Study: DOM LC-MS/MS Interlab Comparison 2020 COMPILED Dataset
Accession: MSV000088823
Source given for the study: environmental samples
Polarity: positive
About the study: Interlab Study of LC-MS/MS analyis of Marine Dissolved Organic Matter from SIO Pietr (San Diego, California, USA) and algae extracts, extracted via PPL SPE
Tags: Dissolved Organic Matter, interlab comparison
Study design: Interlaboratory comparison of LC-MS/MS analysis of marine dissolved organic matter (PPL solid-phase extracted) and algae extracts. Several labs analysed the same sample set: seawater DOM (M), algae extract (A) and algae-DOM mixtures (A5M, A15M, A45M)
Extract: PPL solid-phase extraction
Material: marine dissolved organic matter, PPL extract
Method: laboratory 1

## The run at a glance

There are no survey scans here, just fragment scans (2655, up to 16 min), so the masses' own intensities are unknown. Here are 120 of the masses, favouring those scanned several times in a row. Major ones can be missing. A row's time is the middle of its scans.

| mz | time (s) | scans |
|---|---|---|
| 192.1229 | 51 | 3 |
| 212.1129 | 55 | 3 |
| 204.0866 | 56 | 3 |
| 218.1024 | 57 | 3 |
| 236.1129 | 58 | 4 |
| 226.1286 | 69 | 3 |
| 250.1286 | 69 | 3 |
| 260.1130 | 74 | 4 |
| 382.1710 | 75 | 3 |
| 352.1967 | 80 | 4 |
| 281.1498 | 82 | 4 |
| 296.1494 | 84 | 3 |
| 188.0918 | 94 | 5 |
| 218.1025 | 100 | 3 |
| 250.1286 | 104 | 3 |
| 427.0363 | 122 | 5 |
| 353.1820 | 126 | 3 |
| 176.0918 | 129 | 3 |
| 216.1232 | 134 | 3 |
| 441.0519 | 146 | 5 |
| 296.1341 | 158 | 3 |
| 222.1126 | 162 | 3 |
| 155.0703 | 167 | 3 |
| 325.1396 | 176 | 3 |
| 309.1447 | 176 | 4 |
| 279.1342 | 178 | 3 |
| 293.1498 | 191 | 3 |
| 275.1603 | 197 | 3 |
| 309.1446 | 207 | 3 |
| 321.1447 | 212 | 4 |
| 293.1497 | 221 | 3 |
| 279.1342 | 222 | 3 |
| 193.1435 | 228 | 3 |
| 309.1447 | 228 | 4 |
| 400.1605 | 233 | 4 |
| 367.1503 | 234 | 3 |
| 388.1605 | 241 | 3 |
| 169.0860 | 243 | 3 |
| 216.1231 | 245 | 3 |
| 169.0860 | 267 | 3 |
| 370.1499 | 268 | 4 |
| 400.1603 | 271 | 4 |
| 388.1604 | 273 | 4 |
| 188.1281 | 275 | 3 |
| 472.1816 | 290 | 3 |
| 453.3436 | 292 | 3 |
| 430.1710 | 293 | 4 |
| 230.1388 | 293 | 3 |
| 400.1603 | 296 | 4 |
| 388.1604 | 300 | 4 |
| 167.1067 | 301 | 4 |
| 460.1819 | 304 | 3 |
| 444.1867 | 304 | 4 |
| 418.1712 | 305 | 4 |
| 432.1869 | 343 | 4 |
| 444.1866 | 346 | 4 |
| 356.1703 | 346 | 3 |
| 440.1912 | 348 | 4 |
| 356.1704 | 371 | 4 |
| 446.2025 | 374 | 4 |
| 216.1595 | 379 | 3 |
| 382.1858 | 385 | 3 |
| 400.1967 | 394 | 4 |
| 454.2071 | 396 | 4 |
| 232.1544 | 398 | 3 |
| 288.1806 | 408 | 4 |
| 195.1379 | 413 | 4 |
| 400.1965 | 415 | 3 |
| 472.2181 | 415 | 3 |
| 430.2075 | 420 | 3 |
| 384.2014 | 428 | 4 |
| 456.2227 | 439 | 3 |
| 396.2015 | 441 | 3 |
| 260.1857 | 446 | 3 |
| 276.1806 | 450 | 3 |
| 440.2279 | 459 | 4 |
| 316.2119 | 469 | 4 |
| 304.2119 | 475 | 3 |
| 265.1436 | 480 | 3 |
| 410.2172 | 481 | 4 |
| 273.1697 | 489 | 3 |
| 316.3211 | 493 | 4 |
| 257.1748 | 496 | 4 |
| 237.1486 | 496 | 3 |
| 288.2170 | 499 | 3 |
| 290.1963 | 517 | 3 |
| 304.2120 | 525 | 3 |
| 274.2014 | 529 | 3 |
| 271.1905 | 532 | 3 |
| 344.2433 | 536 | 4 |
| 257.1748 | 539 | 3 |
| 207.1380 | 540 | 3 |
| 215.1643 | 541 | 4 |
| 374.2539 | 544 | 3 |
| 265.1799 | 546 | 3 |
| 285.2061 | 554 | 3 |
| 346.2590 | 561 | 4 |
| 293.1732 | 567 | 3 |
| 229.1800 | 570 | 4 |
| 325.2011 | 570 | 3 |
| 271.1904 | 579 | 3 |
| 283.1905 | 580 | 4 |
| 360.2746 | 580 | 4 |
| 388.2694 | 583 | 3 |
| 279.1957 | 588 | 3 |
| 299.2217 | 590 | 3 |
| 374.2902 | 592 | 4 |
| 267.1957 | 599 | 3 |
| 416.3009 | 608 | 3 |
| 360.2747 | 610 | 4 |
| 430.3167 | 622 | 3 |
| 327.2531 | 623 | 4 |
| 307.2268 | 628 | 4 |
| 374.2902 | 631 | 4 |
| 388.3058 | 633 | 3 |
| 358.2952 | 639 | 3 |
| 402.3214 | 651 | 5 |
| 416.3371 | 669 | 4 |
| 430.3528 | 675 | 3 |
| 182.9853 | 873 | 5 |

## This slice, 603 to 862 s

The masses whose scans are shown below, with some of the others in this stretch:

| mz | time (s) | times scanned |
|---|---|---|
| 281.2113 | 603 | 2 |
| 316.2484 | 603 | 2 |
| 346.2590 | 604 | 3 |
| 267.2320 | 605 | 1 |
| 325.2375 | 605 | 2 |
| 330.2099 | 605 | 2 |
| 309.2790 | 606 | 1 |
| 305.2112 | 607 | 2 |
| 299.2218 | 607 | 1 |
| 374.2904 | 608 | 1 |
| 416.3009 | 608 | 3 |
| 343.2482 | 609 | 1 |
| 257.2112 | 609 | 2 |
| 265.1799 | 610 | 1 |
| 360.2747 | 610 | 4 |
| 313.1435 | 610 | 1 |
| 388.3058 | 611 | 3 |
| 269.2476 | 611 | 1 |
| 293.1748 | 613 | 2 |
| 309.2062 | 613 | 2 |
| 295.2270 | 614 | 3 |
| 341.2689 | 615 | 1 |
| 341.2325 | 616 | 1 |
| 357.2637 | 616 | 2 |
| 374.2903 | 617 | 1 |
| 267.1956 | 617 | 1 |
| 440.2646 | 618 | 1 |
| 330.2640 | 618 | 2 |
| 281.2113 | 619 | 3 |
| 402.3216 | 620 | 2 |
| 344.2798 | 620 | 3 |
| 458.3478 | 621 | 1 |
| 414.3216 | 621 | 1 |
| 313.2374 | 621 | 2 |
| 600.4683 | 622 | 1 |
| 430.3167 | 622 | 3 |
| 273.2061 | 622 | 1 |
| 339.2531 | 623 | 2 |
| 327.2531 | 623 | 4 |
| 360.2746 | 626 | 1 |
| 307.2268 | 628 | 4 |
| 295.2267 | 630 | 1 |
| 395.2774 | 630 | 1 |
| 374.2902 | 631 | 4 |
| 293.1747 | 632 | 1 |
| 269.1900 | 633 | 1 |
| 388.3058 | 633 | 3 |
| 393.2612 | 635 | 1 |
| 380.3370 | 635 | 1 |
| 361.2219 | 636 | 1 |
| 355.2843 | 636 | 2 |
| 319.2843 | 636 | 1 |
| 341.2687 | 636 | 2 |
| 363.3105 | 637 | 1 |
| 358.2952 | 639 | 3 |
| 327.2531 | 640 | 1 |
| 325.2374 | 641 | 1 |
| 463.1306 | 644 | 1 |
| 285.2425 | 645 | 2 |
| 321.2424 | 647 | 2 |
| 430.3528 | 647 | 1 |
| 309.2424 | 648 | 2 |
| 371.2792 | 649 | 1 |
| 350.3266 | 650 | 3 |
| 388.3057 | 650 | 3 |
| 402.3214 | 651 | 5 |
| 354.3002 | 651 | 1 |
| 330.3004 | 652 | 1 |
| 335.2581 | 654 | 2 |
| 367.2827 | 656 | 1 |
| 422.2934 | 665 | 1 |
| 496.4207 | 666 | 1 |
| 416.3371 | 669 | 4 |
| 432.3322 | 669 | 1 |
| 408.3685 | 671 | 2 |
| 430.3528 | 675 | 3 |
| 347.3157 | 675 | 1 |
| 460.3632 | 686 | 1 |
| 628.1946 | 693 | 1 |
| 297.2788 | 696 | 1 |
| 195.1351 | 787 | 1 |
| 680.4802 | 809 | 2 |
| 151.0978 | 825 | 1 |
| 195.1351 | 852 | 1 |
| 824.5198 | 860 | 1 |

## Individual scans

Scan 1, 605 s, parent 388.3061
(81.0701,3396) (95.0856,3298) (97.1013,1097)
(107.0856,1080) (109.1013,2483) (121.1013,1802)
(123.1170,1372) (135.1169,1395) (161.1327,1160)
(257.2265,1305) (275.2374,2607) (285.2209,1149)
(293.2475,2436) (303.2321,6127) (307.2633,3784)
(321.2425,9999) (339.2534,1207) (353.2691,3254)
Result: Composition C21H42NO5+; not identified further.
Annotated peaks: m/z 81.0701 C6H9+; m/z 95.0856 C7H11+; m/z 97.1013 C7H13+; m/z 107.0856 C8H11+; m/z 109.1013 C8H13+; m/z 121.1013 C9H13+; m/z 123.1170 C9H15+; m/z 135.1169 C10H15+; m/z 161.1327 C12H17+; m/z 257.2265 C19H29+; m/z 275.2374 C19H31O+; m/z 285.2209 C20H29O+; m/z 293.2475 C19H33O2+; m/z 303.2321 C20H31O2+; m/z 307.2633 C20H35O2+; m/z 321.2425 C20H33O3+; m/z 339.2534 C20H35O4+; m/z 353.2691 C21H37O4+ (loss of H2O + NH3)

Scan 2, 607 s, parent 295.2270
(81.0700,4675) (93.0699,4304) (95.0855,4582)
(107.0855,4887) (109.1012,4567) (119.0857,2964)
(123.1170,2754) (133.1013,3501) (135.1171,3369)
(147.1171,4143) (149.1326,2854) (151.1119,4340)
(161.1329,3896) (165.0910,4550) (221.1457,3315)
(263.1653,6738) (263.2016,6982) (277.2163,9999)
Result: Composition C18H31O3+; not identified further.
Annotated peaks: m/z 81.0700 C6H9+; m/z 93.0699 C7H9+; m/z 95.0855 C7H11+; m/z 107.0855 C8H11+ (loss of C10H20O3); m/z 109.1012 C8H13+ (loss of C10H18O3); m/z 119.0857 C9H11+ (loss of C9H20O3); m/z 123.1170 C9H15+ (loss of C9H16O3); m/z 133.1013 C10H13+ (loss of C8H18O3); m/z 135.1171 C10H15+ (loss of C8H16O3); m/z 147.1171 C11H15+ (loss of C7H16O3); m/z 149.1326 C11H17+ (loss of C7H14O3); m/z 151.1119 C10H15O+ (loss of C8H16O2); m/z 161.1329 C12H17+ (loss of C6H14O3); m/z 165.0910 C10H13O2+ (loss of C8H18O); m/z 263.2016 C17H27O2+ (loss of CH4O); m/z 277.2163 C18H29O2+ (loss of H2O)

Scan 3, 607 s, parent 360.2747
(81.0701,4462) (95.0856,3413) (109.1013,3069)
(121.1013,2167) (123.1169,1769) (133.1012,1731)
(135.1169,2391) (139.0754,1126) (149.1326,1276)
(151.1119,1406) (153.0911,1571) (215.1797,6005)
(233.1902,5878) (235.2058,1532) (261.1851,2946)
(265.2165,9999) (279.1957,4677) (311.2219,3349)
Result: Composition C19H38NO5+; not identified further.
Annotated peaks: m/z 81.0701 C6H9+; m/z 95.0856 C7H11+; m/z 109.1013 C8H13+; m/z 121.1013 C9H13+; m/z 123.1169 C9H15+; m/z 133.1012 C10H13+; m/z 135.1169 C10H15+; m/z 139.0754 C8H11O2+; m/z 149.1326 C11H17+; m/z 151.1119 C10H15O+; m/z 153.0911 C9H13O2+; m/z 215.1797 C16H23+; m/z 233.1902 C16H25O+; m/z 235.2058 C16H27O+; m/z 261.1851 C17H25O2+; m/z 265.2165 C17H29O2+; m/z 279.1957 C17H27O3+; m/z 311.2219 C18H31O4+

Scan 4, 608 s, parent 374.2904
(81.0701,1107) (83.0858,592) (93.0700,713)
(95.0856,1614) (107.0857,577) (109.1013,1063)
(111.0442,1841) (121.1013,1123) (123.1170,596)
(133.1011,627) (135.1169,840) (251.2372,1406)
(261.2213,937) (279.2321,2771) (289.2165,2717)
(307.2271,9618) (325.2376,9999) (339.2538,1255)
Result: C20H40NO5+; most likely C20H36O5 as [M+NH4]+. No structure assigned.
Annotated peaks: m/z 81.0701 C6H9+; m/z 83.0858 C6H11+; m/z 93.0700 C7H9+; m/z 95.0856 C7H11+; m/z 107.0857 C8H11+; m/z 109.1013 C8H13+; m/z 111.0442 C6H7O2+; m/z 121.1013 C9H13+; m/z 123.1170 C9H15+; m/z 133.1011 C10H13+; m/z 135.1169 C10H15+; m/z 251.2372 C17H31O+ (loss of C3H9NO4); m/z 261.2213 C18H29O+; m/z 279.2321 C18H31O2+; m/z 289.2165 C19H29O2+; m/z 307.2271 C19H31O3+; m/z 325.2376 C19H33O4+; m/z 339.2538 C20H35O4+ (loss of H2O + NH3)

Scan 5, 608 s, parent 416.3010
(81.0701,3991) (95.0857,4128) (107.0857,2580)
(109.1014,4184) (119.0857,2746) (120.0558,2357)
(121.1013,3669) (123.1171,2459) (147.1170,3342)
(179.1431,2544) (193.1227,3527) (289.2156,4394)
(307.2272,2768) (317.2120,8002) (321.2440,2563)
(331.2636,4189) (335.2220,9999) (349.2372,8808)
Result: C22H42NO6+; most likely C22H38O6 as [M+NH4]+. No structure assigned.
Annotated peaks: m/z 81.0701 C6H9+; m/z 95.0857 C7H11+; m/z 107.0857 C8H11+; m/z 109.1014 C8H13+; m/z 119.0857 C9H11+; m/z 121.1013 C9H13+; m/z 123.1171 C9H15+; m/z 147.1170 C11H15+; m/z 179.1431 C12H19O+; m/z 193.1227 C12H17O2+; m/z 289.2156 C19H29O2+; m/z 307.2272 C19H31O3+; m/z 317.2120 C20H29O3+; m/z 335.2220 C20H31O4+; m/z 349.2372 C21H33O4+

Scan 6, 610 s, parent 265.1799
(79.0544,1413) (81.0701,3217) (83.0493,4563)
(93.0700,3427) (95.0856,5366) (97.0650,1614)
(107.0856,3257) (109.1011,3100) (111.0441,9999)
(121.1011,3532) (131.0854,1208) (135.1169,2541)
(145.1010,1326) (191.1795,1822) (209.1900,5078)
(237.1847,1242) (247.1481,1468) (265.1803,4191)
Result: Composition C16H25O3+; not identified further.
Annotated peaks: m/z 79.0544 C6H7+ (loss of C10H18O3); m/z 81.0701 C6H9+ (loss of C10H16O3); m/z 83.0493 C5H7O+ (loss of C11H18O2); m/z 93.0700 C7H9+ (loss of C9H16O3); m/z 95.0856 C7H11+ (loss of C9H14O3); m/z 97.0650 C6H9O+ (loss of C10H16O2); m/z 107.0856 C8H11+ (loss of C8H14O3); m/z 109.1011 C8H13+ (loss of C8H12O3); m/z 111.0441 C6H7O2+ (loss of C10H18O); m/z 121.1011 C9H13+ (loss of C7H12O3); m/z 131.0854 C10H11+ (loss of C6H14O3); m/z 135.1169 C10H15+ (loss of C6H10O3); m/z 145.1010 C11H13+ (loss of C5H12O3); m/z 191.1795 C14H23+ (loss of C2H2O3); m/z 209.1900 C14H25O+ (loss of C2O2); m/z 237.1847 C15H25O2+ (loss of CO); m/z 265.1803 precursor

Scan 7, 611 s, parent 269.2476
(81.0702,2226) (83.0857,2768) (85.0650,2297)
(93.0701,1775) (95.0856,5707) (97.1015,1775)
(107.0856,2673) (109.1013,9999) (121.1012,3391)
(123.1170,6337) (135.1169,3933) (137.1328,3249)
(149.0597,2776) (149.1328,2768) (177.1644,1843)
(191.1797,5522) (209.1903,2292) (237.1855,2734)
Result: C17H33O2+; most likely C17H32O2 as [M+H]+. No structure assigned.
Annotated peaks: m/z 81.0702 C6H9+ (loss of C11H24O2); m/z 83.0857 C6H11+ (loss of C11H22O2); m/z 85.0650 C5H9O+ (loss of C12H24O); m/z 93.0701 C7H9+; m/z 95.0856 C7H11+ (loss of C10H22O2); m/z 97.1015 C7H13+ (loss of C10H20O2); m/z 107.0856 C8H11+; m/z 109.1013 C8H13+ (loss of C9H20O2); m/z 121.1012 C9H13+; m/z 123.1170 C9H15+ (loss of C8H18O2); m/z 135.1169 C10H15+; m/z 137.1328 C10H17+ (loss of C7H16O2); m/z 191.1797 C14H23+; m/z 209.1903 C14H25O+ (loss of C3H8O)

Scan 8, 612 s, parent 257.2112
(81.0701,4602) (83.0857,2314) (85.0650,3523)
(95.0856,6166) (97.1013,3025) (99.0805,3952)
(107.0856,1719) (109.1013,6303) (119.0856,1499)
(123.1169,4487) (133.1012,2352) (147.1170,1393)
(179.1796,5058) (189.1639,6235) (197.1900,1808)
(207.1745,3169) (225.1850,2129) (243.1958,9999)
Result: Composition C15H29O3+; not identified further.
Annotated peaks: m/z 81.0701 C6H9+ (loss of C9H20O3); m/z 83.0857 C6H11+ (loss of C9H18O3); m/z 85.0650 C5H9O+ (loss of C10H20O2); m/z 95.0856 C7H11+ (loss of C8H18O3); m/z 97.1013 C7H13+ (loss of C8H16O3); m/z 99.0805 C6H11O+ (loss of C9H18O2); m/z 107.0856 C8H11+; m/z 109.1013 C8H13+ (loss of C7H16O3); m/z 119.0856 C9H11+; m/z 123.1169 C9H15+ (loss of C6H14O3); m/z 133.1012 C10H13+; m/z 179.1796 C13H23+ (loss of C2H6O3); m/z 189.1639 C14H21+; m/z 197.1900 C13H25O+ (loss of C2H4O2); m/z 207.1745 C14H23O+; m/z 225.1850 C14H25O2+ (loss of CH4O); m/z 243.1958 C14H27O3+ (loss of CH2)

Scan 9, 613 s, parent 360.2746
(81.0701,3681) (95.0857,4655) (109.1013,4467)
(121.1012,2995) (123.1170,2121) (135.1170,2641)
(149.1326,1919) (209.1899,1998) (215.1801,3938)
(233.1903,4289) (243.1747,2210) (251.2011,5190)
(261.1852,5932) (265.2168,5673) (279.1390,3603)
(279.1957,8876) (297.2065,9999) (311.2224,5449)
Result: C19H38NO5+; most likely C19H34O5 as [M+NH4]+. No structure assigned.
Annotated peaks: m/z 81.0701 C6H9+; m/z 95.0857 C7H11+; m/z 109.1013 C8H13+; m/z 121.1012 C9H13+; m/z 123.1170 C9H15+; m/z 135.1170 C10H15+; m/z 149.1326 C11H17+; m/z 209.1899 C14H25O+ (loss of C5H13NO4); m/z 215.1801 C16H23+; m/z 233.1903 C16H25O+; m/z 243.1747 C17H23O+; m/z 251.2011 C16H27O2+; m/z 261.1852 C17H25O2+; m/z 265.2168 C17H29O2+; m/z 279.1957 C17H27O3+; m/z 297.2065 C17H29O4+; m/z 311.2224 C18H31O4+

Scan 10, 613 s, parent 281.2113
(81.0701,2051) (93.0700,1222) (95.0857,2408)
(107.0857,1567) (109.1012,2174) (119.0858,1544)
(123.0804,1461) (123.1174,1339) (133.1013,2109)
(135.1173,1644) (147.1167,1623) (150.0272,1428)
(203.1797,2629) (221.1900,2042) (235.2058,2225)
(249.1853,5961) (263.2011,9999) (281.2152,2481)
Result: Composition C17H29O3+; not identified further.
Annotated peaks: m/z 81.0701 C6H9+; m/z 93.0700 C7H9+ (loss of C10H20O3); m/z 95.0857 C7H11+ (loss of C10H18O3); m/z 107.0857 C8H11+ (loss of C9H18O3); m/z 109.1012 C8H13+ (loss of C9H16O3); m/z 119.0858 C9H11+ (loss of C8H18O3); m/z 123.0804 C8H11O+ (loss of C9H18O2); m/z 123.1174 C9H15+ (loss of C8H14O3); m/z 133.1013 C10H13+ (loss of C7H16O3); m/z 135.1173 C10H15+ (loss of C7H14O3); m/z 147.1167 C11H15+ (loss of C6H14O3); m/z 203.1797 C15H23+ (loss of C2H6O3); m/z 221.1900 C15H25O+ (loss of C2H4O2); m/z 235.2058 C16H27O+ (loss of CH2O2); m/z 249.1853 C16H25O2+ (loss of CH4O); m/z 263.2011 C17H27O2+ (loss of H2O)

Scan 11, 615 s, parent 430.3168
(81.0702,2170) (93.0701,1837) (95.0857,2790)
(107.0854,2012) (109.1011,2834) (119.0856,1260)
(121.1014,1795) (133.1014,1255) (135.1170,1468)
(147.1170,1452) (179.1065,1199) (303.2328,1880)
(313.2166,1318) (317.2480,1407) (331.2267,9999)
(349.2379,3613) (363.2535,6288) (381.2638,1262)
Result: C23H44NO6+; most likely C23H40O6 as [M+NH4]+. No structure assigned.
Annotated peaks: m/z 81.0702 C6H9+; m/z 93.0701 C7H9+; m/z 95.0857 C7H11+; m/z 107.0854 C8H11+; m/z 109.1011 C8H13+; m/z 119.0856 C9H11+; m/z 121.1014 C9H13+; m/z 133.1014 C10H13+; m/z 135.1170 C10H15+; m/z 147.1170 C11H15+; m/z 179.1065 C11H15O2+; m/z 303.2328 C20H31O2+; m/z 313.2166 C21H29O2+; m/z 317.2480 C21H33O2+; m/z 331.2267 C21H31O3+; m/z 349.2379 C21H33O4+; m/z 363.2535 C22H35O4+; m/z 381.2638 C22H37O5+

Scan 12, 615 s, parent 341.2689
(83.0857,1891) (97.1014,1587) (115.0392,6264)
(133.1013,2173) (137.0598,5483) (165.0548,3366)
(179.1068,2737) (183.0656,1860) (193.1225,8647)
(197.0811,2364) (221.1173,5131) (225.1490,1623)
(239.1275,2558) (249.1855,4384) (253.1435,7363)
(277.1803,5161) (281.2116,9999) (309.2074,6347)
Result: Tentative composition C20H37O4+.

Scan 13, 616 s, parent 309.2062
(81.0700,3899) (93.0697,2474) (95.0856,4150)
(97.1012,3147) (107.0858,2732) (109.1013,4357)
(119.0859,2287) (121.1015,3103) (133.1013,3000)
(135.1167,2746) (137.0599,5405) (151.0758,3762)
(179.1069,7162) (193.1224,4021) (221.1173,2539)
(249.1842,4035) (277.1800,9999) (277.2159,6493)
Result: Composition C18H29O4+; not identified further.
Annotated peaks: m/z 81.0700 C6H9+; m/z 93.0697 C7H9+; m/z 95.0856 C7H11+; m/z 97.1012 C7H13+; m/z 107.0858 C8H11+; m/z 109.1013 C8H13+; m/z 119.0859 C9H11+ (loss of C9H18O4); m/z 121.1015 C9H13+ (loss of C9H16O4); m/z 133.1013 C10H13+ (loss of C8H16O4); m/z 135.1167 C10H15+ (loss of C8H14O4); m/z 137.0599 C8H9O2+ (loss of C10H20O2); m/z 151.0758 C9H11O2+ (loss of C9H18O2); m/z 179.1069 C11H15O2+ (loss of C7H14O2); m/z 193.1224 C12H17O2+ (loss of C6H12O2); m/z 221.1173 C13H17O3+ (loss of C5H12O); m/z 249.1842 C16H25O2+ (loss of C2H4O2); m/z 277.1800 C17H25O3+ (loss of CH4O)

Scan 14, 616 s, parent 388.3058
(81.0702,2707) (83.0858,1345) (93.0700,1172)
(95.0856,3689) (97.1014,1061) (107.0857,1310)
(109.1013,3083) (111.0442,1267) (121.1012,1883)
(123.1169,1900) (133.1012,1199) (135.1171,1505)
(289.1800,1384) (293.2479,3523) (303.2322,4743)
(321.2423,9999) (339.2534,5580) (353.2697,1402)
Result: C21H42NO5+; most likely C21H38O5 as [M+NH4]+. No structure assigned.
Annotated peaks: m/z 81.0702 C6H9+; m/z 83.0858 C6H11+; m/z 93.0700 C7H9+; m/z 95.0856 C7H11+; m/z 97.1014 C7H13+; m/z 107.0857 C8H11+; m/z 109.1013 C8H13+; m/z 111.0442 C6H7O2+; m/z 121.1012 C9H13+; m/z 123.1169 C9H15+; m/z 133.1012 C10H13+; m/z 135.1171 C10H15+; m/z 293.2479 C19H33O2+; m/z 303.2322 C20H31O2+; m/z 321.2423 C20H33O3+; m/z 339.2534 C20H35O4+; m/z 353.2697 C21H37O4+ (loss of H2O + NH3)

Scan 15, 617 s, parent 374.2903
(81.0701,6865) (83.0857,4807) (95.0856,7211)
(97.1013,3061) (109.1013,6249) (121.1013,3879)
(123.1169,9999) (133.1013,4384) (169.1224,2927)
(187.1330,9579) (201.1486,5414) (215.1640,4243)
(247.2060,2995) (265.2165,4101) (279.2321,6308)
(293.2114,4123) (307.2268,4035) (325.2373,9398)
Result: C20H40NO5+; most likely C20H36O5 as [M+NH4]+. No structure assigned.
Annotated peaks: m/z 81.0701 C6H9+; m/z 83.0857 C6H11+; m/z 95.0856 C7H11+; m/z 97.1013 C7H13+; m/z 109.1013 C8H13+; m/z 121.1013 C9H13+; m/z 123.1169 C9H15+; m/z 133.1013 C10H13+; m/z 169.1224 C10H17O2+; m/z 187.1330 C10H19O3+ (loss of C10H21NO2); m/z 201.1486 C11H21O3+ (loss of C9H19NO2); m/z 215.1640 C12H23O3+ (loss of C8H17NO2); m/z 247.2060 C17H27O+; m/z 265.2165 C17H29O2+; m/z 279.2321 C18H31O2+; m/z 293.2114 C18H29O3+; m/z 307.2268 C19H31O3+; m/z 325.2373 C19H33O4+

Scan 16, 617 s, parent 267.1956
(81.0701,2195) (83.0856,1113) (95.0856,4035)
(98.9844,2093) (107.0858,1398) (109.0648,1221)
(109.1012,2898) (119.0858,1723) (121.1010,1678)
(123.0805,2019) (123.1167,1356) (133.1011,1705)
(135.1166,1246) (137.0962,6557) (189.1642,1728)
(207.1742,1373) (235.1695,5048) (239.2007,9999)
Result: Composition C16H27O3+; not identified further.
Annotated peaks: m/z 81.0701 C6H9+ (loss of C10H18O3); m/z 83.0856 C6H11+ (loss of C10H16O3); m/z 95.0856 C7H11+ (loss of C9H16O3); m/z 107.0858 C8H11+ (loss of C8H16O3); m/z 109.0648 C7H9O+ (loss of C9H18O2); m/z 109.1012 C8H13+ (loss of C8H14O3); m/z 119.0858 C9H11+ (loss of C7H16O3); m/z 121.1010 C9H13+ (loss of C7H14O3); m/z 123.0805 C8H11O+ (loss of C8H16O2); m/z 123.1167 C9H15+ (loss of C7H12O3); m/z 133.1011 C10H13+ (loss of C6H14O3); m/z 135.1166 C10H15+ (loss of C6H12O3); m/z 137.0962 C9H13O+ (loss of C7H14O2); m/z 189.1642 C14H21+ (loss of C2H6O3); m/z 207.1742 C14H23O+ (loss of C2H4O2); m/z 235.1695 C15H23O2+ (loss of CH4O); m/z 239.2007 C15H27O2+ (loss of CO)

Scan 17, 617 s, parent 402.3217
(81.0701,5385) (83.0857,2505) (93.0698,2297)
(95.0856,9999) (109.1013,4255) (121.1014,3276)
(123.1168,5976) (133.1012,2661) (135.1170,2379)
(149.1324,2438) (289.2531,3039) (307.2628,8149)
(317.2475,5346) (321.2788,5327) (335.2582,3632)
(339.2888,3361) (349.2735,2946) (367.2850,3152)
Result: Composition C22H44NO5+; not identified further.
Annotated peaks: m/z 81.0701 C6H9+; m/z 83.0857 C6H11+; m/z 93.0698 C7H9+; m/z 95.0856 C7H11+; m/z 109.1013 C8H13+; m/z 121.1014 C9H13+; m/z 123.1168 C9H15+; m/z 133.1012 C10H13+; m/z 135.1170 C10H15+; m/z 149.1324 C11H17+; m/z 289.2531 C20H33O+; m/z 307.2628 C20H35O2+; m/z 317.2475 C21H33O2+; m/z 321.2788 C21H37O2+; m/z 335.2582 C21H35O3+; m/z 339.2888 C21H39O3+ (loss of CH5NO2); m/z 349.2735 C22H37O3+ (loss of 2 H2O + NH3); m/z 367.2850 C22H39O4+ (loss of H2O + NH3)

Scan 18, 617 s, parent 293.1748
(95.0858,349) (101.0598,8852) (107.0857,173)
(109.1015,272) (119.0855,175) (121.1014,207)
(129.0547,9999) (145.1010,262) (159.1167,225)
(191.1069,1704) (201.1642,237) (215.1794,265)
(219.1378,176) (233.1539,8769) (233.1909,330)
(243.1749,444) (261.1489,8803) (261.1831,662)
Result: Composition C17H25O4+; not identified further. May be an in-source fragment.
Annotated peaks: m/z 101.0598 C5H9O2+ (loss of C12H16O2); m/z 129.0547 C6H9O3+ (loss of C11H16O); m/z 191.1069 C12H15O2+ (loss of C5H10O2); m/z 233.1539 C15H21O2+ (loss of C2H4O2); m/z 261.1489 C16H21O3+ (loss of CH4O)

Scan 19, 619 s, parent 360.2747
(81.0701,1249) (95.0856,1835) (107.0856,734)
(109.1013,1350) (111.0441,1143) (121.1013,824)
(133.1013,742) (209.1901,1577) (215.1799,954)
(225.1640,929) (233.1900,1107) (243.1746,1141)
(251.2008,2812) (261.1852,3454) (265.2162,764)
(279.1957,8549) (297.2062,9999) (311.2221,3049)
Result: C19H38NO5+; most likely C19H34O5 as [M+NH4]+. No structure assigned.
Annotated peaks: m/z 81.0701 C6H9+; m/z 95.0856 C7H11+; m/z 107.0856 C8H11+; m/z 109.1013 C8H13+; m/z 111.0441 C6H7O2+; m/z 121.1013 C9H13+; m/z 133.1013 C10H13+; m/z 209.1901 C14H25O+ (loss of C5H13NO4); m/z 215.1799 C16H23+; m/z 233.1900 C16H25O+; m/z 243.1746 C17H23O+; m/z 251.2008 C16H27O2+; m/z 261.1852 C17H25O2+; m/z 265.2162 C17H29O2+; m/z 279.1957 C17H27O3+; m/z 297.2062 C17H29O4+; m/z 311.2221 C18H31O4+

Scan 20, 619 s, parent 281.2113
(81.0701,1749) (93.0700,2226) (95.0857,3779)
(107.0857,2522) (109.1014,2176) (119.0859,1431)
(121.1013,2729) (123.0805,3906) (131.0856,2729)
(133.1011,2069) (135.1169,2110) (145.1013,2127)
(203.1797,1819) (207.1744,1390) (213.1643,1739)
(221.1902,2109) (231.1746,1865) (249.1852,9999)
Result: Composition C17H29O3+; not identified further. Class: Fatty Acyls.
Annotated peaks: m/z 81.0701 C6H9+; m/z 93.0700 C7H9+ (loss of C10H20O3); m/z 95.0857 C7H11+ (loss of C10H18O3); m/z 107.0857 C8H11+ (loss of C9H18O3); m/z 109.1014 C8H13+ (loss of C9H16O3); m/z 119.0859 C9H11+ (loss of C8H18O3); m/z 121.1013 C9H13+ (loss of C8H16O3); m/z 123.0805 C8H11O+ (loss of C9H18O2); m/z 131.0856 C10H11+; m/z 133.1011 C10H13+ (loss of C7H16O3); m/z 135.1169 C10H15+ (loss of C7H14O3); m/z 145.1013 C11H13+; m/z 203.1797 C15H23+ (loss of C2H6O3); m/z 207.1744 C14H23O+ (loss of C3H6O2); m/z 213.1643 C16H21+; m/z 221.1902 C15H25O+ (loss of C2H4O2); m/z 231.1746 C16H23O+; m/z 249.1852 C16H25O2+ (loss of CH4O)

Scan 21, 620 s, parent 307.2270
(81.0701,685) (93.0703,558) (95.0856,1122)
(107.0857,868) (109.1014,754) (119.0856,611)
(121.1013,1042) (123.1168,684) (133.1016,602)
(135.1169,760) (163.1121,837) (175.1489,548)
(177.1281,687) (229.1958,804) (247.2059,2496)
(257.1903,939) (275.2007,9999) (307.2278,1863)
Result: Composition C19H31O3+; not identified further.
Annotated peaks: m/z 81.0701 C6H9+; m/z 93.0703 C7H9+; m/z 95.0856 C7H11+; m/z 107.0857 C8H11+; m/z 109.1014 C8H13+ (loss of C11H18O3); m/z 119.0856 C9H11+ (loss of C10H20O3); m/z 121.1013 C9H13+ (loss of C10H18O3); m/z 123.1168 C9H15+ (loss of C10H16O3); m/z 133.1016 C10H13+ (loss of C9H18O3); m/z 135.1169 C10H15+ (loss of C9H16O3); m/z 163.1121 C11H15O+ (loss of C8H16O2); m/z 175.1489 C13H19+ (loss of C6H12O3); m/z 177.1281 C12H17O+ (loss of C7H14O2); m/z 229.1958 C17H25+ (loss of C2H6O3); m/z 247.2059 C17H27O+ (loss of C2H4O2); m/z 257.1903 C18H25O+; m/z 275.2007 C18H27O2+ (loss of CH4O); m/z 307.2278 precursor

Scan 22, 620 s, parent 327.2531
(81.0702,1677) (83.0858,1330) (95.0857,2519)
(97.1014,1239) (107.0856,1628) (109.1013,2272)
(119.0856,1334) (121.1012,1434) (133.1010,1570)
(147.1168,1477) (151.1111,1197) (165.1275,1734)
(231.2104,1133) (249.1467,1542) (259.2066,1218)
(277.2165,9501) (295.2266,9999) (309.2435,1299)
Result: C19H35O4+; most likely C19H34O4 as [M+H]+. No structure assigned. Class: Fatty Acyls.
Candidates for C19H34O4 [M+H]+, with the chance of each: 22% methyl 9,12-dioxooctadecanoate, CCCCCCC(=O)CCC(=O)CCCCCCCC(=O)OC; 3% methyl 8,11-dioxooctadecanoate, CCCCCCCC(=O)CCC(=O)CCCCCCC(=O)OC; 75% not listed
Annotated peaks: m/z 81.0702 C6H9+; m/z 83.0858 C6H11+; m/z 95.0857 C7H11+; m/z 97.1014 C7H13+; m/z 107.0856 C8H11+; m/z 109.1013 C8H13+; m/z 119.0856 C9H11+; m/z 121.1012 C9H13+; m/z 133.1010 C10H13+; m/z 147.1168 C11H15+; m/z 151.1111 C10H15O+ (loss of C9H20O3); m/z 165.1275 C11H17O+ (loss of C8H18O3); m/z 231.2104 C17H27+; m/z 259.2066 C18H27O+; m/z 277.2165 C18H29O2+; m/z 295.2266 C18H31O3+ (loss of CH4O); m/z 309.2435 C19H33O3+ (loss of H2O)

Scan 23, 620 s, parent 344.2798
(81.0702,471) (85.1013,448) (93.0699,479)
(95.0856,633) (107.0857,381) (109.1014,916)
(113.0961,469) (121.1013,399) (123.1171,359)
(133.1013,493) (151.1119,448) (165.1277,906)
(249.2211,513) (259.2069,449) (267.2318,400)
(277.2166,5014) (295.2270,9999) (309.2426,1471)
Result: Comes out with scan 22, and the two masses fit one molecule, C19H34O4, as [M+H]+ there and [M+NH4]+ here. The ion is then C19H38NO4+.
Annotated peaks: m/z 81.0702 C6H9+; m/z 85.1013 C6H13+; m/z 93.0699 C7H9+; m/z 95.0856 C7H11+; m/z 109.1014 C8H13+; m/z 113.0961 C7H13O+; m/z 133.1013 C10H13+; m/z 151.1119 C10H15O+; m/z 165.1277 C11H17O+; m/z 249.2211 C17H29O+; m/z 267.2318 C17H31O2+ (loss of C2H7NO2); m/z 277.2166 C18H29O2+; m/z 295.2270 C18H31O3+; m/z 309.2426 C19H33O3+ (loss of H2O + NH3)

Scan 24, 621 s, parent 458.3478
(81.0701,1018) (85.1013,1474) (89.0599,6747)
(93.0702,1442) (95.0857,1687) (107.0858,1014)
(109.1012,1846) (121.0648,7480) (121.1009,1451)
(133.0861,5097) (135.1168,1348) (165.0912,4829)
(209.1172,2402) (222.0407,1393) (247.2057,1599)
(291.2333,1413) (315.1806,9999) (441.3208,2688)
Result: C25H48NO6+; most likely C25H44O6 as [M+NH4]+. No structure assigned. Class: Benzene and substituted derivatives.
Candidates for C25H44O6 [M+NH4]+, with the chance of each: 28% CCCCCCC(C)(C)c1ccc(OCCOCCOCCOCCOCCO)cc1; 14% CCCCCCCCCc1ccc(OCCOCCOCCOCCOCCO)cc1; 58% not listed
Annotated peaks: m/z 81.0701 C6H9+; m/z 85.1013 C6H13+; m/z 93.0702 C7H9+; m/z 95.0857 C7H11+; m/z 107.0858 C8H11+; m/z 109.1012 C8H13+; m/z 121.0648 C8H9O+; m/z 121.1009 C9H13+; m/z 135.1168 C10H15+; m/z 165.0912 C10H13O2+; m/z 209.1172 C12H17O3+; m/z 247.2057 C17H27O+; m/z 315.1806 C16H27O6+ (loss of C9H21N); m/z 441.3208 C25H45O6+ (loss of NH3)

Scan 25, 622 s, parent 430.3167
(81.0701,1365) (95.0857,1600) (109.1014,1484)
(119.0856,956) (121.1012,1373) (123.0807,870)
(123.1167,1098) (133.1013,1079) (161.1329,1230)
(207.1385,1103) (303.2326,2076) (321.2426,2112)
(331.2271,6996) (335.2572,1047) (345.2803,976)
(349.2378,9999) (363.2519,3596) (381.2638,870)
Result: C23H44NO6+; most likely C23H40O6 as [M+NH4]+. No structure assigned.
Annotated peaks: m/z 81.0701 C6H9+; m/z 95.0857 C7H11+; m/z 109.1014 C8H13+; m/z 119.0856 C9H11+; m/z 121.1012 C9H13+; m/z 123.0807 C8H11O+; m/z 123.1167 C9H15+; m/z 133.1013 C10H13+; m/z 161.1329 C12H17+; m/z 207.1385 C13H19O2+; m/z 303.2326 C20H31O2+; m/z 321.2426 C20H33O3+; m/z 331.2271 C21H31O3+; m/z 349.2378 C21H33O4+; m/z 381.2638 C22H37O5+

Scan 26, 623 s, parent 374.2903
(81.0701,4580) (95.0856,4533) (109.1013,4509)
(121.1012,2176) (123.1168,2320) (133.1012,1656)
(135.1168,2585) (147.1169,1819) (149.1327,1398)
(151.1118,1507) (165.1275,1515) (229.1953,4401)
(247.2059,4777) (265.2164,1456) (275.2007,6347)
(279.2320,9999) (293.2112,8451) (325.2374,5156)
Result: C20H40NO5+; most likely C20H36O5 as [M+NH4]+. No structure assigned.
Annotated peaks: m/z 81.0701 C6H9+; m/z 95.0856 C7H11+; m/z 109.1013 C8H13+; m/z 121.1012 C9H13+; m/z 123.1168 C9H15+; m/z 133.1012 C10H13+; m/z 135.1168 C10H15+; m/z 147.1169 C11H15+; m/z 149.1327 C11H17+; m/z 151.1118 C10H15O+; m/z 165.1275 C11H17O+; m/z 229.1953 C17H25+; m/z 247.2059 C17H27O+; m/z 265.2164 C17H29O2+; m/z 275.2007 C18H27O2+; m/z 279.2320 C18H31O2+; m/z 293.2112 C18H29O3+; m/z 325.2374 C19H33O4+

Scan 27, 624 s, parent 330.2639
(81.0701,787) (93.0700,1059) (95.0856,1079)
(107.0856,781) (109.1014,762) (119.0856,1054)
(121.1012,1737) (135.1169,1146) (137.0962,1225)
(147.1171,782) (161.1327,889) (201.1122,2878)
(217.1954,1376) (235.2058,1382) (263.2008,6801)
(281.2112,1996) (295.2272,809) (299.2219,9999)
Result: Composition C18H36NO4+; not identified further.
Annotated peaks: m/z 81.0701 C6H9+; m/z 93.0700 C7H9+; m/z 95.0856 C7H11+; m/z 107.0856 C8H11+; m/z 109.1014 C8H13+; m/z 119.0856 C9H11+; m/z 121.1012 C9H13+; m/z 135.1169 C10H15+; m/z 137.0962 C9H13O+; m/z 147.1171 C11H15+; m/z 161.1327 C12H17+; m/z 201.1122 C10H17O4+ (loss of C8H19N); m/z 217.1954 C16H25+; m/z 235.2058 C16H27O+; m/z 263.2008 C17H27O2+; m/z 281.2112 C17H29O3+; m/z 295.2272 C18H31O3+ (loss of H2O + NH3); m/z 299.2219 C17H31O4+ (loss of CH5N)

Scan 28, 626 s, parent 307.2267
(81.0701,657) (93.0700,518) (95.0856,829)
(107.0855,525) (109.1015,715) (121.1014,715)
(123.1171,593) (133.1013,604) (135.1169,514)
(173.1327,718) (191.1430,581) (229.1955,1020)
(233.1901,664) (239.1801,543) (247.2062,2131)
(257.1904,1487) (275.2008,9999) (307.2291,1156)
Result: Composition C19H31O3+; not identified further.
Annotated peaks: m/z 81.0701 C6H9+; m/z 93.0700 C7H9+; m/z 95.0856 C7H11+; m/z 107.0855 C8H11+; m/z 109.1015 C8H13+ (loss of C11H18O3); m/z 121.1014 C9H13+ (loss of C10H18O3); m/z 123.1171 C9H15+ (loss of C10H16O3); m/z 133.1013 C10H13+ (loss of C9H18O3); m/z 135.1169 C10H15+ (loss of C9H16O3); m/z 173.1327 C13H17+ (loss of C6H14O3); m/z 191.1430 C13H19O+ (loss of C6H12O2); m/z 229.1955 C17H25+ (loss of C2H6O3); m/z 233.1901 C16H25O+ (loss of C3H6O2); m/z 239.1801 C18H23+; m/z 247.2062 C17H27O+ (loss of C2H4O2); m/z 257.1904 C18H25O+; m/z 275.2008 C18H27O2+ (loss of CH4O); m/z 307.2291 precursor

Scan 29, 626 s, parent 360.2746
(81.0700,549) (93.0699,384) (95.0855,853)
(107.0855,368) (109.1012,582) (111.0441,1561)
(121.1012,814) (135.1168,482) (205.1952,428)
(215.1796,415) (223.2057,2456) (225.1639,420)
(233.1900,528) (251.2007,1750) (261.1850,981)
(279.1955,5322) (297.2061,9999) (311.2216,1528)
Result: C19H38NO5+; most likely C19H34O5 as [M+NH4]+. No structure assigned.
Annotated peaks: m/z 81.0700 C6H9+; m/z 95.0855 C7H11+; m/z 109.1012 C8H13+; m/z 111.0441 C6H7O2+; m/z 121.1012 C9H13+; m/z 135.1168 C10H15+; m/z 215.1796 C16H23+; m/z 223.2057 C15H27O+ (loss of C4H11NO4); m/z 233.1900 C16H25O+; m/z 251.2007 C16H27O2+; m/z 261.1850 C17H25O2+; m/z 279.1955 C17H27O3+; m/z 297.2061 C17H29O4+; m/z 311.2216 C18H31O4+

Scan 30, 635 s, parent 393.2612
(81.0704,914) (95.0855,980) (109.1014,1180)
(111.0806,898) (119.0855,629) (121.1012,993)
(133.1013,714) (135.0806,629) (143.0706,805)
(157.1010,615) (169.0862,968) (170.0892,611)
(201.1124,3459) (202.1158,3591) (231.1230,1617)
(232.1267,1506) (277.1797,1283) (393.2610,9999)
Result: Tentative composition C21H38NaO5+. Another ion of the same compound would help confirm this.
Annotated peaks: m/z 81.0704 C6H9+; m/z 95.0855 C7H11+; m/z 109.1014 C8H13+; m/z 111.0806 C7H11O+; m/z 119.0855 C9H11+; m/z 121.1012 C9H13+; m/z 133.1013 C10H13+; m/z 135.0806 C9H11O+; m/z 143.0706 C7H11O3+; m/z 157.1010 C12H13+; m/z 169.0862 C9H13O3+; m/z 201.1124 C10H17O4+ (loss of C11H21NaO); m/z 231.1230 C11H19O5+ (loss of C10H19Na); m/z 393.2610 precursor

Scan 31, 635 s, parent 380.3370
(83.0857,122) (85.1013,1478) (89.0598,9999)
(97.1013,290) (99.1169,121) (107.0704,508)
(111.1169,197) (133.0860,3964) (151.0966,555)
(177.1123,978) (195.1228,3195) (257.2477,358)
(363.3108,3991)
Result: Likely 3,6,9,12-Tetraoxatetracosan-1-ol, CCCCCCCCCCCCOCCOCCOCCOCCO or a close isomer (C20H42O5, [M+NH4]+). Class: Organooxygen compounds.
Annotated peaks: m/z 85.1013 C6H13+; m/z 107.0704 C4H11O3+; m/z 151.0966 C6H15O4+; m/z 195.1228 C8H19O5+ (loss of C12H27N); m/z 363.3108 C20H43O5+ (loss of NH3)

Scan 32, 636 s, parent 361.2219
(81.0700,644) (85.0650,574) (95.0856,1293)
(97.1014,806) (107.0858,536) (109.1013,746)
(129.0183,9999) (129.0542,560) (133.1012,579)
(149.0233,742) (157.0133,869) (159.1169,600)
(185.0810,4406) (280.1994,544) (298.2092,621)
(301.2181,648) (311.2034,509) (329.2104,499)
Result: Likely Tributyl citrate, CCCCOC(=O)CC(O)(CC(=O)OCCCC)C(=O)OCCCC or a close isomer (C18H32O7, [M+H]+). Class: Carboxylic acids and derivatives.
Candidates for C18H32O7 [M+H]+, with the chance of each: 43% Tributyl citrate, CCCCOC(=O)CC(O)(CC(=O)OCCCC)C(=O)OCCCC; 11% tris(2-methylpropyl) 2-hydroxypropane-1,2,3-tricarboxylate, CC(C)COC(=O)CC(O)(CC(=O)OCC(C)C)C(=O)OCC(C)C; 7% 5-hexoxy-3-hexoxycarbonyl-3-hydroxy-5-oxopentanoic acid, CCCCCCOC(=O)CC(O)(CC(=O)O)C(=O)OCCCCCC; 6% CCCCCCOC(=O)CC(O)(CC(=O)OCCCCCC)C(=O)O; 5% tributyl 1-hydroxypropane-1,2,3-tricarboxylate, CCCCOC(=O)CC(C(=O)OCCCC)C(O)C(=O)OCCCC; 28% not listed
Annotated peaks: m/z 81.0700 C6H9+; m/z 85.0650 C5H9O+; m/z 95.0856 C7H11+; m/z 97.1014 C7H13+; m/z 107.0858 C8H11+; m/z 109.1013 C8H13+; m/z 129.0183 C5H5O4+; m/z 129.0542 C6H9O3+; m/z 133.1012 C10H13+; m/z 149.0233 C8H5O3+; m/z 157.0133 C6H5O5+; m/z 159.1169 C12H15+; m/z 185.0810 C9H13O4+ (loss of C9H20O3)

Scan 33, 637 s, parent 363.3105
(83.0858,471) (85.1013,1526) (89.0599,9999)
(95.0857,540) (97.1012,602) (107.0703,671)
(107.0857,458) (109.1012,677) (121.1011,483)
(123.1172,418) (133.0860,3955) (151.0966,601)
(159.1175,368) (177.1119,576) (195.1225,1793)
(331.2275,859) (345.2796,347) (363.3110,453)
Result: Comes out with scan 31, and the two masses fit one molecule, C20H42O5, as [M+NH4]+ there and [M+H]+ here. Tentatively 3,6,9,12-Tetraoxatetracosan-1-ol, CCCCCCCCCCCCOCCOCCOCCOCCO or a related isomer (C20H42O5, [M+H]+). Class: Organooxygen compounds.
Candidates for C20H42O5 [M+H]+, with the chance of each: 30% 3,6,9,12-Tetraoxatetracosan-1-ol, CCCCCCCCCCCCOCCOCCOCCOCCO; 3% 2-[2-[2-[2-(3-methylundecoxy)ethoxy]ethoxy]ethoxy]ethanol, CCCCCCCCC(C)CCOCCOCCOCCOCCO; 67% not listed
Annotated peaks: m/z 83.0858 C6H11+; m/z 85.1013 C6H13+; m/z 95.0857 C7H11+; m/z 97.1012 C7H13+; m/z 107.0703 C4H11O3+; m/z 107.0857 C8H11+; m/z 109.1012 C8H13+; m/z 121.1011 C9H13+; m/z 123.1172 C9H15+; m/z 151.0966 C6H15O4+; m/z 195.1225 C8H19O5+ (loss of C12H24); m/z 363.3110 precursor

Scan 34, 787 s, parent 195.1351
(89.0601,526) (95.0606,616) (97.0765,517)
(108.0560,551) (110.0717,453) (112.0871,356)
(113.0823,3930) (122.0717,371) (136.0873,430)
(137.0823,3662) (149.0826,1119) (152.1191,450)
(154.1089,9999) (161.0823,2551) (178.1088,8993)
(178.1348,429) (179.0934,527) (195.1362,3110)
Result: Tentative composition C8H15N6+.
Annotated peaks: m/z 95.0606 C5H7N2+ (loss of C3H8N4); m/z 97.0765 C5H9N2+ (loss of C3H6N4); m/z 108.0560 C5H6N3+ (loss of C3H9N3); m/z 110.0717 C5H8N3+ (loss of C3H7N3); m/z 113.0823 C4H9N4+ (loss of C4H6N2); m/z 136.0873 C7H10N3+ (loss of CH5N3); m/z 137.0823 C6H9N4+ (loss of C2H6N2); m/z 149.0826 C7H9N4+ (loss of CH6N2); m/z 154.1089 C6H12N5+ (loss of C2H3N); m/z 178.1088 C8H12N5+ (loss of NH3); m/z 195.1362 precursor

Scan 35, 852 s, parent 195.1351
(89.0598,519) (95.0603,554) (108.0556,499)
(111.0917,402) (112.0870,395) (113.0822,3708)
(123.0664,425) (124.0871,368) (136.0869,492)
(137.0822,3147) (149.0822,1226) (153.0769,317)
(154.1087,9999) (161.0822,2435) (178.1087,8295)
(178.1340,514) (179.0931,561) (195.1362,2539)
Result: Tentative composition C8H15N6+.
Annotated peaks: m/z 95.0603 C5H7N2+ (loss of C3H8N4); m/z 108.0556 C5H6N3+ (loss of C3H9N3); m/z 111.0917 C6H11N2+ (loss of C2H4N4); m/z 113.0822 C4H9N4+ (loss of C4H6N2); m/z 123.0664 C5H7N4+ (loss of C3H8N2); m/z 136.0869 C7H10N3+ (loss of CH5N3); m/z 137.0822 C6H9N4+ (loss of C2H6N2); m/z 149.0822 C7H9N4+ (loss of CH6N2); m/z 154.1087 C6H12N5+ (loss of C2H3N); m/z 178.1087 C8H12N5+ (loss of NH3); m/z 195.1362 precursor

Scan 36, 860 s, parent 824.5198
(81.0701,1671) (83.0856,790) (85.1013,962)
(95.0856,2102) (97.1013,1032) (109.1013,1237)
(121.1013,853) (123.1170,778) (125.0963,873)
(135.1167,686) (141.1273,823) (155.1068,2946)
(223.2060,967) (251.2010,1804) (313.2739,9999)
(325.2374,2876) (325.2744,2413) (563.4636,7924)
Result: Fragments with one fitting formula: 155.1068 C9H15O2+, 141.1273 C9H17O+, 135.1167 C10H15+, 125.0963 C8H13O+, 123.1170 C9H15+, 121.1013 C9H13+, 109.1013 C8H13+, 97.1013 C7H13+, 95.0856 C7H11+, 85.1013 C6H13+, 83.0856 C6H11+, 81.0701 C6H9+.

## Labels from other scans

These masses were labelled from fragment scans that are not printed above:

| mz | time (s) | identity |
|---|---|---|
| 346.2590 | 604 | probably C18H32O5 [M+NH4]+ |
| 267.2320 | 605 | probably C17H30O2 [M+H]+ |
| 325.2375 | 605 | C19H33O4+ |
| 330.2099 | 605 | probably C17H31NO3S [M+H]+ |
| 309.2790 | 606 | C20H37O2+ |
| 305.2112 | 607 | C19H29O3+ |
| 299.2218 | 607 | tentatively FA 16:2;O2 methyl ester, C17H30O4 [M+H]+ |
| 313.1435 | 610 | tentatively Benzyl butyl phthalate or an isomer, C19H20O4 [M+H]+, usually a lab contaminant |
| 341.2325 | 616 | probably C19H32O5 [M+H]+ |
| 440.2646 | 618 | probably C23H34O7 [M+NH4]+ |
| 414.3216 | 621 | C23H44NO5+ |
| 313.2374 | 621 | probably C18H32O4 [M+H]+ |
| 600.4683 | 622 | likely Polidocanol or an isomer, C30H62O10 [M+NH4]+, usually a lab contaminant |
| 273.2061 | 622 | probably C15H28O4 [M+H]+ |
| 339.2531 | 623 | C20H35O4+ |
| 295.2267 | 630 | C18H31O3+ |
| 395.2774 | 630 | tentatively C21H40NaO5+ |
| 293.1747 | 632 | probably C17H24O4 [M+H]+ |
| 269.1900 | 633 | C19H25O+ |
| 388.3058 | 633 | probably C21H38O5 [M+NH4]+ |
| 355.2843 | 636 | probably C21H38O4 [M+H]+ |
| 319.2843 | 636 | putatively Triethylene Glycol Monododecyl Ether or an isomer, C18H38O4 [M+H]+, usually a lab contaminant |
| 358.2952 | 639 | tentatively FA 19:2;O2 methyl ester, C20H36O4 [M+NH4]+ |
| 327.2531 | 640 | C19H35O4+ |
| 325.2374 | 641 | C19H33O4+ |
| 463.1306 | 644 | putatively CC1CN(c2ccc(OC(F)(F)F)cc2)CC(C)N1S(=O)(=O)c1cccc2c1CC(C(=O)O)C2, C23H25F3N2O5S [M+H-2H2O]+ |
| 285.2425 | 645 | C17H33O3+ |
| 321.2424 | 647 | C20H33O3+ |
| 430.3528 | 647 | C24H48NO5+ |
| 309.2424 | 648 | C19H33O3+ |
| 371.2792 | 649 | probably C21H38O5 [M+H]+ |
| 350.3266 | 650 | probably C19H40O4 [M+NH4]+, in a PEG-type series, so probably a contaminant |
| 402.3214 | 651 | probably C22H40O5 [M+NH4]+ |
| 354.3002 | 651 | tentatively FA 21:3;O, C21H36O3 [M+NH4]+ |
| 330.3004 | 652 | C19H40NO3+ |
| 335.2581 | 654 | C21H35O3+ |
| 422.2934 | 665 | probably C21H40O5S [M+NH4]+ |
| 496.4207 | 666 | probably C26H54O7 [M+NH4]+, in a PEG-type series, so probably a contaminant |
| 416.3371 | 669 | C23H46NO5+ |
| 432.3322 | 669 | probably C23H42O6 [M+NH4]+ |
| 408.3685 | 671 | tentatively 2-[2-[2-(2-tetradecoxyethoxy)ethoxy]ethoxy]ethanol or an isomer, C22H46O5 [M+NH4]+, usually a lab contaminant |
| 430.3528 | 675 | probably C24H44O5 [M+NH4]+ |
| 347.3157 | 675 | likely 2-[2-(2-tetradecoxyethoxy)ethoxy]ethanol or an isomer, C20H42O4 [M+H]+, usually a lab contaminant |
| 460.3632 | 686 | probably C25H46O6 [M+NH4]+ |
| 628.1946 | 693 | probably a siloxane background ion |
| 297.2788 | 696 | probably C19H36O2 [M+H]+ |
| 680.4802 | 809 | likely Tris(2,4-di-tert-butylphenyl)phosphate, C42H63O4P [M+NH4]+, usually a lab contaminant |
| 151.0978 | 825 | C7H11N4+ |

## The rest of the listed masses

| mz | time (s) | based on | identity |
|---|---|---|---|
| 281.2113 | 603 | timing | probably [M+H-H2O]+ of the molecule that gives 299.2218 (tentatively FA 16:2;O2 methyl ester) |
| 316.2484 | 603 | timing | probably [M+NH4]+ of the molecule that gives 299.2218 (tentatively FA 16:2;O2 methyl ester) |
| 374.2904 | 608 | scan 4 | probably C20H36O5 [M+NH4]+ |
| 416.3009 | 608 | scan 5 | probably C22H38O6 [M+NH4]+ |
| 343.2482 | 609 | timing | probably [M+H]+ of the molecule that gives 360.2747 (C19H34O5) |
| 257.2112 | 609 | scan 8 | C15H29O3+ |
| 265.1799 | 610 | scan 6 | C16H25O3+ |
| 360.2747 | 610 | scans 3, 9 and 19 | probably C19H34O5 [M+NH4]+ |
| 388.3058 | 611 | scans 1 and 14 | probably C21H38O5 [M+NH4]+ |
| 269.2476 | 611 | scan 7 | probably C17H32O2 [M+H]+ |
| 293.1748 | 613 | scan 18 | C17H25O4+ |
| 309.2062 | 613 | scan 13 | C18H29O4+ |
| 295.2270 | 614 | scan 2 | C18H31O3+ |
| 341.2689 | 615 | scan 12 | tentatively C20H37O4+ |
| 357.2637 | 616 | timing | probably [M+H]+ of the molecule that gives 374.2903 (C20H36O5) |
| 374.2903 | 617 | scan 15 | probably C20H36O5 [M+NH4]+ |
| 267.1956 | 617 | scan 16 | C16H27O3+ |
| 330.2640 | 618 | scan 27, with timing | probably [M+NH4]+ of the molecule that gives 313.2374 (C18H32O4) |
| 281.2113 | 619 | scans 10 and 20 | C17H29O3+ |
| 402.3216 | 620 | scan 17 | C22H44NO5+ |
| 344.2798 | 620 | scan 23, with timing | probably [M+NH4]+ of the molecule that gives 327.2531 (C19H34O4) |
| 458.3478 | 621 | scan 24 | probably C25H44O6 [M+NH4]+ |
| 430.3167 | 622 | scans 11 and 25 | probably C23H40O6 [M+NH4]+ |
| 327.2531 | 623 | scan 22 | probably C19H34O4 [M+H]+ |
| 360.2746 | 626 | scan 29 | probably C19H34O5 [M+NH4]+ |
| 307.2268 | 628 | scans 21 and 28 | C19H31O3+ |
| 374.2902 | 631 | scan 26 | probably C20H36O5 [M+NH4]+ |
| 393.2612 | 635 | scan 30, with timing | probably [M+Na]+ of the molecule that gives 388.3058 (C21H38O5) |
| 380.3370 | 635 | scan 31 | likely 3,6,9,12-Tetraoxatetracosan-1-ol or an isomer, C20H42O5 [M+NH4]+, usually a lab contaminant |
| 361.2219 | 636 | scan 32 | likely Tributyl citrate or an isomer, C18H32O7 [M+H]+, usually a lab contaminant |
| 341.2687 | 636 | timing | probably [M+H]+ of the molecule that gives 358.2952 (tentatively FA 19:2;O2 methyl ester) |
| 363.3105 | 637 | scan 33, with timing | probably [M+H]+ of the molecule that gives 380.3370 (likely 3,6,9,12-Tetraoxatetracosan-1-ol or an isomer), usually a lab contaminant |
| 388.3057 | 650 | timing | probably [M+NH4]+ of the molecule that gives 371.2792 (C21H38O5) |
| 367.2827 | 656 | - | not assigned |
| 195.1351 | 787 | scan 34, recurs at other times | tentatively C8H15N6+ (perhaps background, or a peak's tail) |
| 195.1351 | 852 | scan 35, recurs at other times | tentatively C8H15N6+ (perhaps background, or a peak's tail) |
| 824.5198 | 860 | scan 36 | not assigned |

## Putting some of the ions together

- At 607 s, 3 masses probably come from one molecule, tentatively FA 16:2;O2 methyl ester (C17H30O4): 299.2218 [M+H]+, 316.2484 [M+NH4]+ and 281.2113 [M+H-H2O]+.
- At 610 s, 2 masses probably come from one molecule, C19H34O5: 360.2747 [M+NH4]+ and 343.2482 [M+H]+.
- At 617 s, 2 masses probably come from one molecule, C20H36O5: 374.2903 [M+NH4]+ and 357.2637 [M+H]+.
- At 621 s, 2 masses probably come from one molecule, C18H32O4: 313.2374 [M+H]+ and 330.2640 [M+NH4]+.
- At 623 s, 2 masses probably come from one molecule, C19H34O4: 327.2531 [M+H]+ and 344.2798 [M+NH4]+.
- At 633 s, 2 masses probably come from one molecule, C21H38O5: 388.3058 [M+NH4]+ and 393.2612 [M+Na]+.
- At 635 s, 2 masses probably come from one molecule, likely 3,6,9,12-Tetraoxatetracosan-1-ol or an isomer (C20H42O5), usually a lab contaminant: 380.3370 [M+NH4]+ and 363.3105 [M+H]+.
- At 639 s, 2 masses probably come from one molecule, tentatively FA 19:2;O2 methyl ester (C20H36O4): 358.2952 [M+NH4]+ and 341.2687 [M+H]+.
- At 649 s, 2 masses probably come from one molecule, C21H38O5: 371.2792 [M+H]+ and 388.3057 [M+NH4]+.